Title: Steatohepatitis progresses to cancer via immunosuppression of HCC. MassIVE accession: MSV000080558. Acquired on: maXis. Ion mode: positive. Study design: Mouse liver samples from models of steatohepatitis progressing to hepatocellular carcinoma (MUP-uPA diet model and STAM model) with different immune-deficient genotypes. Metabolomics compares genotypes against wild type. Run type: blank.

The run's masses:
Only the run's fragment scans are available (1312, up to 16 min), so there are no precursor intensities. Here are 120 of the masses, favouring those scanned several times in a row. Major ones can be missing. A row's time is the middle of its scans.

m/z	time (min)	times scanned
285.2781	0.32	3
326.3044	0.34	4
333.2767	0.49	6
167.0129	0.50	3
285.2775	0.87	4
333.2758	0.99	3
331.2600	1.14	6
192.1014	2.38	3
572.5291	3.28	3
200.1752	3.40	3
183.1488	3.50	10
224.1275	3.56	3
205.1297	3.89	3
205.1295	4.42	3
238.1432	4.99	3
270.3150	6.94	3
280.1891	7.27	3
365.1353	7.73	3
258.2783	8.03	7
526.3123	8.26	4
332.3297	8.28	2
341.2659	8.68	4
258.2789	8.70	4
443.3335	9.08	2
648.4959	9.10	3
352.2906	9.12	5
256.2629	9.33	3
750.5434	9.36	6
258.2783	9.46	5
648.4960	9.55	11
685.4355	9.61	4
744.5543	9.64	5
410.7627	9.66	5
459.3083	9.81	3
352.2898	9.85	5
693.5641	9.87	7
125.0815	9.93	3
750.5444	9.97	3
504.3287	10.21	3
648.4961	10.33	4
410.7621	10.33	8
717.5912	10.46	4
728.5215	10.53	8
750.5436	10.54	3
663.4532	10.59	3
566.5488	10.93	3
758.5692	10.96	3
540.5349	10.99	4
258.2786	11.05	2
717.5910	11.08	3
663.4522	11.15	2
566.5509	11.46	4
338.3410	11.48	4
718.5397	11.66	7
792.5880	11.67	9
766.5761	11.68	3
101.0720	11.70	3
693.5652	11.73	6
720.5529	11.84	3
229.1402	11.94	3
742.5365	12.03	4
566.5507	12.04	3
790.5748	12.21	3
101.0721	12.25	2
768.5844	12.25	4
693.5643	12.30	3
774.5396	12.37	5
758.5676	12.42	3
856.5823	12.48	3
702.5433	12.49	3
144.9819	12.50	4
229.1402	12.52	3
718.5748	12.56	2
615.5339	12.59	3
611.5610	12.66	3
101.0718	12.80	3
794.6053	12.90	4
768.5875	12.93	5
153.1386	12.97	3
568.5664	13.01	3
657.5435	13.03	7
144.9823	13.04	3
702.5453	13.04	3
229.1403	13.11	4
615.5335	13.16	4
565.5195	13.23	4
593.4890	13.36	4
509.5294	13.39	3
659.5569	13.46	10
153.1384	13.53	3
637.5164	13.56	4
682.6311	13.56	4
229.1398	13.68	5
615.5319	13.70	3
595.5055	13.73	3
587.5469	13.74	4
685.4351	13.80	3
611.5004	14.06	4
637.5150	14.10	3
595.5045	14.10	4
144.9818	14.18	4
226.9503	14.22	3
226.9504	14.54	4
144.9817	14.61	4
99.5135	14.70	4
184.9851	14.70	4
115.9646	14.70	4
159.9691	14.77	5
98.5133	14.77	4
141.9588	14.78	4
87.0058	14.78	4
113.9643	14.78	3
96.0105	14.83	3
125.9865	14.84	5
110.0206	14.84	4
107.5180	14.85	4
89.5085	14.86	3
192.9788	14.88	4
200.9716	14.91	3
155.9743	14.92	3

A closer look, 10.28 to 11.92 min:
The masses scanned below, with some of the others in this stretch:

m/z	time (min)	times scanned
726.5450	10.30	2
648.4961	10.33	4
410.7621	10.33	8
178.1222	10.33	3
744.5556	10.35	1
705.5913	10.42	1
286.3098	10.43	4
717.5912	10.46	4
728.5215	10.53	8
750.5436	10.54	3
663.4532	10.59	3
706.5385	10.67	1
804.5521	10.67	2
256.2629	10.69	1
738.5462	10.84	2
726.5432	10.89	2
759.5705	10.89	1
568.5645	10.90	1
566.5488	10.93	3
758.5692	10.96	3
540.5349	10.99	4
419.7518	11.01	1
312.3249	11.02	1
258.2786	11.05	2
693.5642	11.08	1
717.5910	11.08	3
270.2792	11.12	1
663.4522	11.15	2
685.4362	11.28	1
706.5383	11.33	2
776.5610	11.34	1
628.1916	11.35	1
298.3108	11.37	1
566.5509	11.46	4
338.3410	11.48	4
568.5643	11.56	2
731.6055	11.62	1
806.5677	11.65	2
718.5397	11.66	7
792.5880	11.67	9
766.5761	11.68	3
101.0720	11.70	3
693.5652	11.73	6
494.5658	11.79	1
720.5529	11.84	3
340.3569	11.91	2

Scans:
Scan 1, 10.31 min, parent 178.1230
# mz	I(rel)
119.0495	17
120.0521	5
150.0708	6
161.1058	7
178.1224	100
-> Composition C11H16NO+; not identified further.

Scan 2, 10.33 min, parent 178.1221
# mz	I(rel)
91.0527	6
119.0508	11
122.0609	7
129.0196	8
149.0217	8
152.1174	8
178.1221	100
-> Best ion formula, uncertain: C11H16NO+.

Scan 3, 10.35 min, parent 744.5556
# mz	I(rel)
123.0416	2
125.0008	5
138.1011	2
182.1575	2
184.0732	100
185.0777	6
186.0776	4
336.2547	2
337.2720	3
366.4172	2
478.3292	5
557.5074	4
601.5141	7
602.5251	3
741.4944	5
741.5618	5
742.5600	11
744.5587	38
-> Composition C41H79NO8P+; not identified further. Likely class: Glycerophospholipids.
Peaks: m/z 125.0008 C2H6O4P+ | m/z 184.0732 C5H15NO4P+ | m/z 478.3292 C24H49NO6P+ | m/z 744.5587 C41H79NO8P+ precursor

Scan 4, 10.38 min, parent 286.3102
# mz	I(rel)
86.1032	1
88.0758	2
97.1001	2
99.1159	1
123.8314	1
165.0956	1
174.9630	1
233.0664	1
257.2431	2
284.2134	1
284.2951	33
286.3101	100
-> Best ion formula, uncertain: C18H40NO+.

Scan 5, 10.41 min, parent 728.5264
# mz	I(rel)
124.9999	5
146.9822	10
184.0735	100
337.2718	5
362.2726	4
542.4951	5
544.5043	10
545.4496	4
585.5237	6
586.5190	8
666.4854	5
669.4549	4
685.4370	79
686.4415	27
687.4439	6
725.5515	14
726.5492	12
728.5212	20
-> Best ion formula, uncertain: C38H76NNaO8P+. A better scan would help confirm this.

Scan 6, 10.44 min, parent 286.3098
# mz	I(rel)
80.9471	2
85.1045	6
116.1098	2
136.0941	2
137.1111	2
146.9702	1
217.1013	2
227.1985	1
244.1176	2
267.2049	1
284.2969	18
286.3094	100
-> Best ion formula, uncertain: C18H40NO+. A better scan would help confirm this.

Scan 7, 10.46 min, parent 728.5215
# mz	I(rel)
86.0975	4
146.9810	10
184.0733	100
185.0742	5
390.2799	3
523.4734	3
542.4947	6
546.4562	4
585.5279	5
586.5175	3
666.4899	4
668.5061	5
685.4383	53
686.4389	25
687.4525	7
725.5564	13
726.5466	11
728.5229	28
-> Best ion formula, uncertain: C38H76NNaO8P+. A better scan would help confirm this.

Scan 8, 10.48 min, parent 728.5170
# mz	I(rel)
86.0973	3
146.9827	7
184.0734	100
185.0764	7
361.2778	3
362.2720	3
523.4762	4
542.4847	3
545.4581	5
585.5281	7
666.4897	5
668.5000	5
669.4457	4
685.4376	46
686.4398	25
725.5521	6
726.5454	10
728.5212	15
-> Best ion formula, uncertain: C38H76NNaO8P+.
Peaks: m/z 669.4457 C35H67NaO8P+ loss of C3H9N | m/z 728.5212 C38H76NNaO8P+ precursor

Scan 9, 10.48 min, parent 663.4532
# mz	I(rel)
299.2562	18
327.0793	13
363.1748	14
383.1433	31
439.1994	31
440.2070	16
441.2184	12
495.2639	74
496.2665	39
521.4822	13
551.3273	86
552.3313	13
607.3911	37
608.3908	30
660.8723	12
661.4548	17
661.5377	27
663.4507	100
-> [M+H]+ of C42H63O4P; a weak lead is Tris(2,4-di-tert-butylphenyl)phosphate, CC(C)(C)c1ccc(OP(=O)(Oc2ccc(C(C)(C)C)cc2C(C)(C)C)Oc2ccc(C(C)(C)C)cc2C(C)(C)C)c(C(C)(C)C)c1 or something close to it.
Chance of each structure for C42H63O4P [M+H]+: Tris(2,4-di-tert-butylphenyl)phosphate, CC(C)(C)c1ccc(OP(=O)(Oc2ccc(C(C)(C)C)cc2C(C)(C)C)Oc2ccc(C(C)(C)C)cc2C(C)(C)C)c(C(C)(C)C)c1: 21% | something else: 79%
Peaks: m/z 383.1433 C22H24O4P+ | m/z 439.1994 C26H32O4P+ | m/z 441.2184 C26H34O4P+ | m/z 495.2639 C30H40O4P+ | m/z 551.3273 C34H48O4P+ | m/z 607.3911 C38H56O4P+ loss of C4H8 | m/z 663.4507 C42H64O4P+ precursor

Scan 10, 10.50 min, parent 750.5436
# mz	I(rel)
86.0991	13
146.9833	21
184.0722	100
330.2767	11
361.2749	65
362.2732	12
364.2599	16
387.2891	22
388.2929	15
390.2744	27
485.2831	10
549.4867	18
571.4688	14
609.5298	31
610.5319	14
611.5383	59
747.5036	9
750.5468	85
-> Best ion formula, uncertain: C43H77NO7P+. Likely class: Glycerophospholipids.
Peaks: m/z 146.9833 C4H4O4P+ | m/z 184.0722 C5H15NO4P+ | m/z 330.2767 C22H36NO+ | m/z 361.2749 C23H37O3+ | m/z 387.2891 C25H39O3+ | m/z 388.2929 C21H43NO3P+ | m/z 390.2744 C20H41NO4P+ | m/z 549.4867 C35H65O4+ | m/z 611.5383 C41H71O3+ | m/z 750.5468 C43H77NO7P+ precursor

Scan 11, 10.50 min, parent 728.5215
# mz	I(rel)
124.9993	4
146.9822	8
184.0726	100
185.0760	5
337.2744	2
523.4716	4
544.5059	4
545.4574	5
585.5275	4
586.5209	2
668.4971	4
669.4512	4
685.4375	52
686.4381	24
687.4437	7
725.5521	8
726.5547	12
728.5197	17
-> Best ion formula, uncertain: C38H76NNaO8P+. Likely class: Glycerophospholipids.
Peaks: m/z 146.9822 C2H5NaO4P+ | m/z 668.4971 C36H72NNaO6P+ loss of C2H4O2 | m/z 669.4512 C35H67NaO8P+ loss of C3H9N | m/z 728.5197 C38H76NNaO8P+ precursor

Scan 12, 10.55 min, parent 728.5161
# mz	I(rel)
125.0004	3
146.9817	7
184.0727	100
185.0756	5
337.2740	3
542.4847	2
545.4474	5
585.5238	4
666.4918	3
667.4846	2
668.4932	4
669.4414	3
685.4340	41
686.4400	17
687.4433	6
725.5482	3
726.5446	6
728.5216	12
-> Best ion formula, uncertain: C38H76NNaO8P+. Likely class: Glycerophospholipids.
Peaks: m/z 146.9817 C2H5NaO4P+ | m/z 585.5238 C37H70NaO3+ | m/z 728.5216 C38H76NNaO8P+ precursor

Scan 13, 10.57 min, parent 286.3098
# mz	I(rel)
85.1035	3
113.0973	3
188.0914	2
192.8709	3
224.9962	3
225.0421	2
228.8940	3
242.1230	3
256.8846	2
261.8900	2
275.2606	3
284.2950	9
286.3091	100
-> Best ion formula, uncertain: C18H40NO+. A better scan would help confirm this.

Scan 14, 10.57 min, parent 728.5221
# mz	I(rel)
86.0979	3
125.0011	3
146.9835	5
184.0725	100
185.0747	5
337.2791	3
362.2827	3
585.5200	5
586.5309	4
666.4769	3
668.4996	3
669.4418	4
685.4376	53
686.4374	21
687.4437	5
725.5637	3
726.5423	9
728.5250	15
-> Ion C40H75NO8P+, likely [M+H]+ of C40H74NO8P; structure open. Likely class: Glycerophospholipids. A better scan would help confirm this.
Peaks: m/z 146.9835 C4H4O4P+ | m/z 184.0725 C5H15NO4P+ | m/z 669.4418 C37H66O8P+ loss of C3H9N | m/z 728.5250 C40H75NO8P+ precursor

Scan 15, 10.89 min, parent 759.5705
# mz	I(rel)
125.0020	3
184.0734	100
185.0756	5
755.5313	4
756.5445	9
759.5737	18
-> Probably PC 34:2, C42H80NO8P, as [M+H]+. The selected precursor is its M+1 isotope peak.

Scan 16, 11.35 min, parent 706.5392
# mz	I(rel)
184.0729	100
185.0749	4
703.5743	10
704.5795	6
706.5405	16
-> phosphatidylcholine; PC 30:0; C38H76NO8P; [M+H]+.
Peaks: m/z 184.0729 C5H15NO4P+ | m/z 706.5405 C38H77NO8P+ precursor

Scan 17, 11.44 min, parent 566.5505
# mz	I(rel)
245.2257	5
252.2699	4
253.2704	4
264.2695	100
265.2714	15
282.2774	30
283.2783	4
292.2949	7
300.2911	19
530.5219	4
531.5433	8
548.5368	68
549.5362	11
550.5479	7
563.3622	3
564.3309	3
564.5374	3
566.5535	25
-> Cer 18:1;O2/18:0, C36H71NO3, [M+H]+; ceramide by its class-specific fragments.
Peaks: m/z 245.2257 C18H29+ | m/z 252.2699 C17H34N+ | m/z 264.2695 C18H34N+ | m/z 282.2774 C18H36NO+ | m/z 300.2911 C18H38NO2+ | m/z 548.5368 C36H70NO2+ loss of H2O | m/z 566.5535 C36H72NO3+ precursor

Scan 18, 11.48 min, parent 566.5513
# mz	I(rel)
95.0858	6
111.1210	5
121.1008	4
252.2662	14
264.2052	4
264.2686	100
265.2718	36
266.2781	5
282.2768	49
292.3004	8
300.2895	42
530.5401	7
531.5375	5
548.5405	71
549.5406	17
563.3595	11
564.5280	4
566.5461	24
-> [M+H]+ of Cer 18:1;O2/18:0, C36H71NO3 (rule-based lipid annotation). Double-bond positions are not determined.
Peaks: m/z 95.0858 C7H11+ | m/z 121.1008 C9H13+ | m/z 252.2662 C17H34N+ | m/z 264.2686 C18H34N+ | m/z 282.2768 C18H36NO+ | m/z 292.3004 C20H38N+ | m/z 300.2895 C18H38NO2+ | m/z 548.5405 C36H70NO2+ loss of H2O | m/z 566.5461 C36H72NO3+ precursor

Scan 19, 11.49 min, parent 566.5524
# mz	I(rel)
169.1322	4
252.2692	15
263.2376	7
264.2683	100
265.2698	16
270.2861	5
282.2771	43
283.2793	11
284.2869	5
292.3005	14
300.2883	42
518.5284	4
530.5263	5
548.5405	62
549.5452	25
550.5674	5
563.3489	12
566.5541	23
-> Fragments are those of a ceramide. Mass fits Cer 18:1;O2/18:0, C36H71NO3, as [M+H]+. Double-bond positions are not determined.
Peaks: m/z 252.2692 C17H34N+ | m/z 263.2376 C18H31O+ | m/z 264.2683 C18H34N+ | m/z 282.2771 C18H36NO+ | m/z 292.3005 C20H38N+ | m/z 300.2883 C18H38NO2+ | m/z 518.5284 C35H68NO+ loss of CH4O2 | m/z 530.5263 C36H68NO+ loss of 2 H2O | m/z 548.5405 C36H70NO2+ loss of H2O | m/z 566.5541 C36H72NO3+ precursor

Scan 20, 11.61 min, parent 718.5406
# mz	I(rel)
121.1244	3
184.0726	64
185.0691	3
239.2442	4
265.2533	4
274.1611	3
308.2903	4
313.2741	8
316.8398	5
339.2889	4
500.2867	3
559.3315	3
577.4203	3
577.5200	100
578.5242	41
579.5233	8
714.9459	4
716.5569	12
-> Composition C39H77NO8P+; not identified further. Likely class: Glycerophospholipids.
Peaks: m/z 184.0726 C5H15NO4P+ | m/z 265.2533 C18H33O+ | m/z 313.2741 C19H37O3+ | m/z 339.2889 C21H39O3+ | m/z 577.5200 C37H69O4+

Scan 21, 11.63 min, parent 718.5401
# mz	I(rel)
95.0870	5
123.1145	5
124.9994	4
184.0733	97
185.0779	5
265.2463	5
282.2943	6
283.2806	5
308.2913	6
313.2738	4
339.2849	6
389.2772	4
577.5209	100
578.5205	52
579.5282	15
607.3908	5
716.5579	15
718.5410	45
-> Composition C39H77NO8P+; not identified further. Likely class: Glycerophospholipids.
Peaks: m/z 95.0870 C7H11+ | m/z 124.9994 C2H6O4P+ | m/z 184.0733 C5H15NO4P+ | m/z 308.2913 C20H38NO+ | m/z 313.2738 C19H37O3+ | m/z 577.5209 C37H69O4+ | m/z 718.5410 C39H77NO8P+ precursor

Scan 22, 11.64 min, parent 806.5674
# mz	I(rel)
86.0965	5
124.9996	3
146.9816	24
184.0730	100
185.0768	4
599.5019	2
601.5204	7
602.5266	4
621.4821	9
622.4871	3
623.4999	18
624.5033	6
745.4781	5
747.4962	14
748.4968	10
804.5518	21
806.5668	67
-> Ion C46H81NO8P+, likely [M+H]+ of C46H80NO8P; structure open. Likely class: Glycerophospholipids.
Peaks: m/z 86.0965 C5H12N+ | m/z 184.0730 C5H15NO4P+ | m/z 601.5204 C39H69O4+ | m/z 747.4962 C43H72O8P+ loss of C3H9N | m/z 748.4968 C42H71NO8P+ loss of C4H10 | m/z 806.5668 C46H81NO8P+ precursor

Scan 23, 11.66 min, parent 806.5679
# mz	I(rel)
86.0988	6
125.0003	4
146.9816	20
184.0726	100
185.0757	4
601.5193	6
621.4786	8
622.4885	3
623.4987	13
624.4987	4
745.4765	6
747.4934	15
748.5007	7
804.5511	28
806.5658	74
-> Ion C46H81NO8P+, likely [M+H]+ of C46H80NO8P; structure open. Likely class: Glycerophospholipids.
Peaks: m/z 184.0726 C5H15NO4P+ | m/z 601.5193 C39H69O4+ | m/z 621.4786 C34H70O7P+ | m/z 747.4934 C43H72O8P+ loss of C3H9N | m/z 806.5658 C46H81NO8P+ precursor

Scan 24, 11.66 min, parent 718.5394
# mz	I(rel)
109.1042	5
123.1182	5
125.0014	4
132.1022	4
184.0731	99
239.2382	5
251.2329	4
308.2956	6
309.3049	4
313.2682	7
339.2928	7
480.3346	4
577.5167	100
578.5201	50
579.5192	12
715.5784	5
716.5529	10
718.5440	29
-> Composition C39H77NO8P+; not identified further. Likely class: Glycerophospholipids.
Peaks: m/z 123.1182 C9H15+ | m/z 184.0731 C5H15NO4P+ | m/z 239.2382 C16H31O+ | m/z 308.2956 C20H38NO+ | m/z 577.5167 C37H69O4+ | m/z 718.5440 C39H77NO8P+ precursor

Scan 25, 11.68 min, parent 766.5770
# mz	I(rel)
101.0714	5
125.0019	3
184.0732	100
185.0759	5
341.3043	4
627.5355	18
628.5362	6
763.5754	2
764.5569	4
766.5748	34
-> ether phosphatidylcholine; PC O-36:5; C44H80NO7P; [M+H]+.
Peaks: m/z 184.0732 C5H15NO4P+ | m/z 627.5355 C41H71O4+ | m/z 766.5748 C44H81NO7P+ precursor

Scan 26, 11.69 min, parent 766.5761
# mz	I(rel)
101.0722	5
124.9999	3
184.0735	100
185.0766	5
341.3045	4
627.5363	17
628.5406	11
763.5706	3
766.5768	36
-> ether phosphatidylcholine; PC O-36:5; C44H80NO7P; [M+H]+. Only the total of carbons and double bonds is known.
Peaks: m/z 627.5363 C41H71O4+ | m/z 628.5406 C37H75NO4P+ | m/z 766.5768 C44H81NO7P+ precursor

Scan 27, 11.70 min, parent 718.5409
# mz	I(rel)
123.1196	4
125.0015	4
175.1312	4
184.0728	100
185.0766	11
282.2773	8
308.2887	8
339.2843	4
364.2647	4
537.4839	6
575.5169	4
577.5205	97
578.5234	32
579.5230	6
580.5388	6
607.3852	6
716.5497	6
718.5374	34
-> Composition C39H77NO8P+; not identified further. Likely class: Glycerophospholipids.
Peaks: m/z 184.0728 C5H15NO4P+ | m/z 282.2773 C18H36NO+ | m/z 577.5205 C37H69O4+ | m/z 718.5374 C39H77NO8P+ precursor

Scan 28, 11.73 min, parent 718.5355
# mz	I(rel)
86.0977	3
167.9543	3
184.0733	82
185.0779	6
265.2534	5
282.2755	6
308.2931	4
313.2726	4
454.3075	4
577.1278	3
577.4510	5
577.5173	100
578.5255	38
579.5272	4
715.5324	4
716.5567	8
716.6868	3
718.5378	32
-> Composition C39H77NO8P+; not identified further. Likely class: Glycerophospholipids.
Peaks: m/z 184.0733 C5H15NO4P+ | m/z 265.2534 C18H33O+ | m/z 577.5173 C37H69O4+ | m/z 578.5255 C33H73NO4P+ | m/z 718.5378 C39H77NO8P+ precursor

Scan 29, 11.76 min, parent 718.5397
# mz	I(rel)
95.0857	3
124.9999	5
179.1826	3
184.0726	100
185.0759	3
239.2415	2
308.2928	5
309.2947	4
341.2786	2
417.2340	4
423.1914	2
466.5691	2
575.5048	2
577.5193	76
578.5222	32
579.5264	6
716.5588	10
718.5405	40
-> Composition C39H77NO8P+; not identified further. Likely class: Glycerophospholipids.
Peaks: m/z 124.9999 C2H6O4P+ | m/z 184.0726 C5H15NO4P+ | m/z 308.2928 C20H38NO+ | m/z 577.5193 C37H69O4+ | m/z 718.5405 C39H77NO8P+ precursor

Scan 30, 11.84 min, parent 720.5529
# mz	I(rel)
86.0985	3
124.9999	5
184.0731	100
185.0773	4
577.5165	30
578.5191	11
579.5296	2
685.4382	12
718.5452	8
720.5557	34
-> [M+H]+ of PC 31:0, C39H78NO8P (rule-based lipid annotation). Only the total of carbons and double bonds is known.
Peaks: m/z 124.9999 C2H6O4P+ | m/z 184.0731 C5H15NO4P+ | m/z 720.5557 C39H79NO8P+ precursor

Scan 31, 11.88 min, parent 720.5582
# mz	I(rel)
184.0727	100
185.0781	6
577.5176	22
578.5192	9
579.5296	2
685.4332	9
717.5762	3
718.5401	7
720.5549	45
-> [M+H]+ of PC 31:0, C39H78NO8P.
Peaks: m/z 184.0727 C5H15NO4P+ | m/z 577.5176 C37H69O4+ | m/z 720.5549 C39H79NO8P+ precursor

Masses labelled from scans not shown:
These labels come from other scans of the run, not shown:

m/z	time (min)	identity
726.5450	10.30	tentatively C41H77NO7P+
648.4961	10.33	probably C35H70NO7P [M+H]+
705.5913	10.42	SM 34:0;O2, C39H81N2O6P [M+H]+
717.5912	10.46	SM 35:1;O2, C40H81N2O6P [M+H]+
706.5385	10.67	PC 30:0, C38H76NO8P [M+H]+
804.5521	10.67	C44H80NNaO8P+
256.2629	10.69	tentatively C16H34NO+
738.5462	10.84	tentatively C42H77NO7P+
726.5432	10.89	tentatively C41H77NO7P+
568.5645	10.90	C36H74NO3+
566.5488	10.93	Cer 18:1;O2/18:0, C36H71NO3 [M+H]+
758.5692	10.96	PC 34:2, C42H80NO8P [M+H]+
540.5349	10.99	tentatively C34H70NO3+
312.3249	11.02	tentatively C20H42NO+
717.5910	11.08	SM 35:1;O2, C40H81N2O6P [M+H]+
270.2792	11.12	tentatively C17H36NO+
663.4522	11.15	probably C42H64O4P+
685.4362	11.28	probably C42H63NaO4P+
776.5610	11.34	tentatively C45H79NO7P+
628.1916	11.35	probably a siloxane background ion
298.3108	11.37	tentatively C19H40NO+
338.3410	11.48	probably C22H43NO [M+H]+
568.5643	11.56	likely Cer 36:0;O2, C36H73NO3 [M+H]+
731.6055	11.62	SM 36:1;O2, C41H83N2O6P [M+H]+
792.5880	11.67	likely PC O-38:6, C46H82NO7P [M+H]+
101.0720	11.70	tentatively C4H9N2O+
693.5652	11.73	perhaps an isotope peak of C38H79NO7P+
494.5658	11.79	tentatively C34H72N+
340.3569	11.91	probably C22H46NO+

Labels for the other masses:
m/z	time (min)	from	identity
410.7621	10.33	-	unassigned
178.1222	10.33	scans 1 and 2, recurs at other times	probably C11H16NO+ (perhaps background, or a peak's tail)
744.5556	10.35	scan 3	C41H79NO8P+
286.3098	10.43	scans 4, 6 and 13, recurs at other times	tentatively C18H40NO+ (perhaps background, or a peak's tail)
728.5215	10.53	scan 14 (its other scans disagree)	probably C40H74NO8P [M+H]+
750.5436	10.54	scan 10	tentatively C43H77NO7P+
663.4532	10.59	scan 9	tentatively Tris(2,4-di-tert-butylphenyl)phosphate or an isomer, C42H63O4P [M+H]+, usually a lab contaminant
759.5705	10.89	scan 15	perhaps an isotope peak of C42H81NO8P+
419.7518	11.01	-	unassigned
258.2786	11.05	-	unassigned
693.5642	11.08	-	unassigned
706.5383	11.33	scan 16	PC 30:0, C38H76NO8P [M+H]+
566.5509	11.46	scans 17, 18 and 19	Cer 18:1;O2/18:0, C36H71NO3 [M+H]+
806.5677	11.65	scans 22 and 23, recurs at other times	probably C46H80NO8P [M+H]+ (perhaps background, or a peak's tail)
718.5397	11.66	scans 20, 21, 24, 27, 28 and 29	C39H77NO8P+
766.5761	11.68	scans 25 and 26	PC O-36:5, C44H80NO7P [M+H]+
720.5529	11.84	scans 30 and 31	PC 31:0, C39H78NO8P [M+H]+